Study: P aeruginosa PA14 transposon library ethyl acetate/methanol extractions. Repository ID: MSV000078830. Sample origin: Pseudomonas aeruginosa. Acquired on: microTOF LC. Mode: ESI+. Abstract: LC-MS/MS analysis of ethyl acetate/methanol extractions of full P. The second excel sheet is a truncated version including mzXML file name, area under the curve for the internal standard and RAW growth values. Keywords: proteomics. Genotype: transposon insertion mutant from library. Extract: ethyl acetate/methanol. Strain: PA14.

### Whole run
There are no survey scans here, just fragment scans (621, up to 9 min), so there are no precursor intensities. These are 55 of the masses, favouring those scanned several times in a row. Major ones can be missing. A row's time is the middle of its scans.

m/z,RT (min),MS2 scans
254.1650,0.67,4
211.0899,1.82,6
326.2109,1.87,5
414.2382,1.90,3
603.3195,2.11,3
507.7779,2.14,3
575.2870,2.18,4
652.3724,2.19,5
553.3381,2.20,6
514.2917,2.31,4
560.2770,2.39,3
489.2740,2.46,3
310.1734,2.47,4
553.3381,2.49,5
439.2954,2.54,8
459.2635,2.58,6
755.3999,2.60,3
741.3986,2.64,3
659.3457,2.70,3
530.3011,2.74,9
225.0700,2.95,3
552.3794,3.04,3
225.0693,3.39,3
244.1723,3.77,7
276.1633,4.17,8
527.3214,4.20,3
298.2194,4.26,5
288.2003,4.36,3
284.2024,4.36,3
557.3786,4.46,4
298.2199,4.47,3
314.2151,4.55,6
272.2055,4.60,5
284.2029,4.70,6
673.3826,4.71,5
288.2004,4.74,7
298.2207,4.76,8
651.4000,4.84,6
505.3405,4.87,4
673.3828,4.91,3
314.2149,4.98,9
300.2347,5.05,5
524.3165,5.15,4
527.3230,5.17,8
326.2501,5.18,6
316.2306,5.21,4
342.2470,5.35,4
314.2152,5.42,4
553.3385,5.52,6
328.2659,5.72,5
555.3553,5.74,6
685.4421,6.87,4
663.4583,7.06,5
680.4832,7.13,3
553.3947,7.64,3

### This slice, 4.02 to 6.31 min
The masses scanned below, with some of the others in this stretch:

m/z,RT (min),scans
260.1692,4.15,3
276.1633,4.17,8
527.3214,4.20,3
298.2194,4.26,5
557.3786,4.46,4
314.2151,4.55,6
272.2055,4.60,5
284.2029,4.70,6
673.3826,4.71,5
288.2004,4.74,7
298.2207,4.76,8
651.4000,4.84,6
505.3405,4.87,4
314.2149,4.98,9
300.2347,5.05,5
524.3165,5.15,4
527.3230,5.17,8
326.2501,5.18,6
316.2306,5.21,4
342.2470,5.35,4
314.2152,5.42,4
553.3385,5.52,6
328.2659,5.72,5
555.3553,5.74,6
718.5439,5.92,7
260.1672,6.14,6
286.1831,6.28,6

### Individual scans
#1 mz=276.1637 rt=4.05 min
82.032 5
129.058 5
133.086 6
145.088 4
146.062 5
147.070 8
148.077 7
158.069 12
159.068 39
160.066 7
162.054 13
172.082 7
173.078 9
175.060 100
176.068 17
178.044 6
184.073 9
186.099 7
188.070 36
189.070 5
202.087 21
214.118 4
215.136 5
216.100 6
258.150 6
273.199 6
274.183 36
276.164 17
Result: Probably not a sample metabolite as such: calcium adduct ion, CaC15H26NO+. This scan alone may not settle the call. Confidence 0.69.

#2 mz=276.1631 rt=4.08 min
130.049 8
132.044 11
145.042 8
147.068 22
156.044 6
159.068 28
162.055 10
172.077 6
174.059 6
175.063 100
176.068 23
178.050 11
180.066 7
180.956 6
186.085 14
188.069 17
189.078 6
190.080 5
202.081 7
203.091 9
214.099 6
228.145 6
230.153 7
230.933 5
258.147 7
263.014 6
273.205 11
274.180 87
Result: Ion C16H22NO3+, likely [M+H]+ of C16H21NO3; structure open. This scan alone may not settle the call. Confidence 0.73.
Peak assignments: 258.147 C16H20NO2+ loss of H2O; 230.153 C15H20NO+ loss of CH2O2; 188.069 C11H10NO2+ loss of C5H12O; 180.066 C9H10NO3+ loss of C7H12; 178.050 C9H8NO3+ loss of C7H14; 172.077 C11H10NO+ loss of C5H12O2; 162.055 C9H8NO2+ loss of C7H14O; 132.044 C8H6NO+ loss of C8H16O2; 130.049 C5H8NO3+ loss of C11H14
Possible structures (probability): 2-heptyl-1,3-dihydroxyquinolin-4-one, CCCCCCCc1c(O)c(=O)c2ccccc2n1O as [M+H]+: 10%; 1-hydroxy-2-(7-hydroxyheptyl)quinolin-1-ium-4-ol, OCCCCCCCc1cc(O)c2ccccc2[n+]1O as [M+H]+: 8%; 3-hydroxy-2-(7-hydroxyheptyl)-1H-quinolin-4-one, OCCCCCCCc1nc2ccccc2c(O)c1O as [M+H]+ (in silico): 8%; none of these: 74%

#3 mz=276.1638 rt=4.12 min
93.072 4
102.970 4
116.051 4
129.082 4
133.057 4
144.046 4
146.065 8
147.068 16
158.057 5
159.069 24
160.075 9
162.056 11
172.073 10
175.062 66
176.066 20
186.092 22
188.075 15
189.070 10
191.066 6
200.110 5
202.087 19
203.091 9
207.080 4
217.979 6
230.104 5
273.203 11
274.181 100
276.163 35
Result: Probably not a sample metabolite as such: calcium adduct ion, CaC15H26NO+. This scan alone may not settle the call. Confidence 0.71.

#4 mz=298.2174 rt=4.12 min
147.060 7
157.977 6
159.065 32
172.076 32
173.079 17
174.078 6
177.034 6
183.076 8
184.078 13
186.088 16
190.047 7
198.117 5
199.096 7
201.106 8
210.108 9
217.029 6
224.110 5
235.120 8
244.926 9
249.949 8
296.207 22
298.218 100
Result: Composition C20H28NO+; not identified further.

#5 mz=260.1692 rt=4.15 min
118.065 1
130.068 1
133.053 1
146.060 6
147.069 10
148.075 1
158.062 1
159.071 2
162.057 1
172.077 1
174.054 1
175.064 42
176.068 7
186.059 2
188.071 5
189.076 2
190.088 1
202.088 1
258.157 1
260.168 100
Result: Ion C16H22NO2+, likely [M+H]+ of C16H21NO2; structure open. Confidence 0.78.
Peak assignments: 188.071 C11H10NO2+ loss of C5H12; 146.060 C9H8NO+ loss of C7H14O
Possible structures for C16H21NO2 [M+H]+ (probability): 2-heptyl-3-hydroxy-4(1H)-Quinolone, CCCCCCCc1nc2ccccc2c(O)c1O: 25%; none of these: 75%

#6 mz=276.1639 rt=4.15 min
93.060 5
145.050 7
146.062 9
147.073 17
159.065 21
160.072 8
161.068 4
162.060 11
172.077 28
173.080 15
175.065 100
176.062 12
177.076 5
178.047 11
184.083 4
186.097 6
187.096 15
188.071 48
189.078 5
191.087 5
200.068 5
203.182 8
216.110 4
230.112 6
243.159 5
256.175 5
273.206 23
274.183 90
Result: Probably not a sample metabolite as such: calcium adduct ion, CaC13H27NONa+. Confidence 0.56.

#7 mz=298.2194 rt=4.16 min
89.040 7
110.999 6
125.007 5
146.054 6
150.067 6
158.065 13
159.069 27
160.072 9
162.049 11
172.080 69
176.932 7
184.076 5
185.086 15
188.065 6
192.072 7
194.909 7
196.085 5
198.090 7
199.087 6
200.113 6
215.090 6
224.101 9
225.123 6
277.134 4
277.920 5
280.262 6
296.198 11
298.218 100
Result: Tentative composition C20H28NO+.

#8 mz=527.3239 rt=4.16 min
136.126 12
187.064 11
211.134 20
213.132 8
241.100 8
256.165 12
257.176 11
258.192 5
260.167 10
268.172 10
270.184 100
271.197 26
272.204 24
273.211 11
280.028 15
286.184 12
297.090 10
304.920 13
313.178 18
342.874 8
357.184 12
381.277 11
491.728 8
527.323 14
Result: Tentatively Rha-C10-C10, CCCCCCCC(CC(=O)O)OC(=O)CC(CCCCCCC)OC1OC(C)C(O)C(O)C1O or a related isomer (C26H48O9, [M+Na]+). This scan alone may not settle the call. Confidence 0.55.
Peak assignments: 527.323 precursor; 257.176 C14H25O4+; 211.134 C12H19O3+

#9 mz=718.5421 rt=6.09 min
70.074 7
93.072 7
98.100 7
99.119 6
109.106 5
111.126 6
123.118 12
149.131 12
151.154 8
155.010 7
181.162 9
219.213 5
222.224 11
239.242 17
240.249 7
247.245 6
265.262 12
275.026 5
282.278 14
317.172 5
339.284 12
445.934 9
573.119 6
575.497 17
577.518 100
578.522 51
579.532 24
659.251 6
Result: Ion C39H77NO8P+, likely [M+H]+ of C39H76NO8P; structure open. Confidence 0.86. Likely class: Glycerophospholipids.
Peak assignments: 578.522 C33H73NO4P+ loss of C6H4O4; 577.518 C37H69O4+ loss of C2H8NO4P; 282.278 C18H36NO+; 219.213 C16H27+; 155.010 C3H8O5P+; 149.131 C11H17+; 123.118 C9H15+

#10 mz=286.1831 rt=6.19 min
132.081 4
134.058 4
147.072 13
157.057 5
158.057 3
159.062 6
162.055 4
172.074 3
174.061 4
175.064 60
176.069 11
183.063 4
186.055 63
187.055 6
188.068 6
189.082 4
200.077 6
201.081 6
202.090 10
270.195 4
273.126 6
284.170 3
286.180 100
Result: Tentative composition C18H24NO2+. This scan alone may not settle the call. Confidence 0.62.
Peak assignments: 286.180 precursor; 186.055 C11H8NO2+ loss of C7H16; 172.074 C11H10NO+ loss of C7H14O; 162.055 C9H8NO2+ loss of C9H16; 134.058 C8H8NO+ loss of C10H16O; 132.081 C9H10N+ loss of C9H14O2
Possible structures for C18H23NO2 [M+H]+ (probability): 1-hydroxy-2-(non-1-en-1-yl)quinolin-4-one, CCCCCCCC=Cc1cc(=O)c2ccccc2n1O: 17%; CCCCCCCC=Cc1[nH]c2ccccc2c(=O)c1O (in silico): 6%; none of these: 77%

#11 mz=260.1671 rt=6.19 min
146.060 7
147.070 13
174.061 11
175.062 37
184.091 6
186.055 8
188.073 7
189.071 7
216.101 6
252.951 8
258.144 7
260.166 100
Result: Tentatively 2-heptyl-3-hydroxy-4(1H)-Quinolone, CCCCCCCc1nc2ccccc2c(O)c1O (C16H21NO2, [M+H]+).

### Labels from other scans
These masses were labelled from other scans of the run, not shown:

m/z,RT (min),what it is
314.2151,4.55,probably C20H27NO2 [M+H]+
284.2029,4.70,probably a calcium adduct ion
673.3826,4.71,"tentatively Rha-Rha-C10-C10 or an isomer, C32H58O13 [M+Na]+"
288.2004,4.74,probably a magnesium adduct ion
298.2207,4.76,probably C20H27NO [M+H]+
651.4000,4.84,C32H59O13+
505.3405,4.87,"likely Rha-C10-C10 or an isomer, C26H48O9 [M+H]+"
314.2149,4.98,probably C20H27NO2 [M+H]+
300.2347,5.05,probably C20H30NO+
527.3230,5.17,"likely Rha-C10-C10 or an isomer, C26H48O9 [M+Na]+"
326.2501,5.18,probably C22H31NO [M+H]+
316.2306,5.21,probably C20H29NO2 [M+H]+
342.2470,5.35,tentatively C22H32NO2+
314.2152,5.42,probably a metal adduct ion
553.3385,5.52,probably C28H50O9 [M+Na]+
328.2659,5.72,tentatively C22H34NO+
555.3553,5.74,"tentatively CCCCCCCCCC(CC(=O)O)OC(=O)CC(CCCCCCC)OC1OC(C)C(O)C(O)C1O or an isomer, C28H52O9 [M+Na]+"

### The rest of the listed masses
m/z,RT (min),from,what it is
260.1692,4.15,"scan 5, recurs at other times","probably C16H21NO2 [M+H]+ (perhaps background, or a peak's tail)"
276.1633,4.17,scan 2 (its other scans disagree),probably C16H21NO3 [M+H]+
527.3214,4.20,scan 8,"tentatively Rha-C10-C10 or an isomer, C26H48O9 [M+Na]+"
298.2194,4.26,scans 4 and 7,probably C20H28NO+
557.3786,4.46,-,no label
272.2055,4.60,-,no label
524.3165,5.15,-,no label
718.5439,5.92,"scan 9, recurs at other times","probably C39H76NO8P [M+H]+ (perhaps background, or a peak's tail)"
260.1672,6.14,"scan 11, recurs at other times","tentatively 2-heptyl-3-hydroxy-4(1H)-Quinolone, C16H21NO2 [M+H]+ (perhaps background, or a peak's tail)"
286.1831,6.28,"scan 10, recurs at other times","tentatively C18H24NO2+ (perhaps background, or a peak's tail)"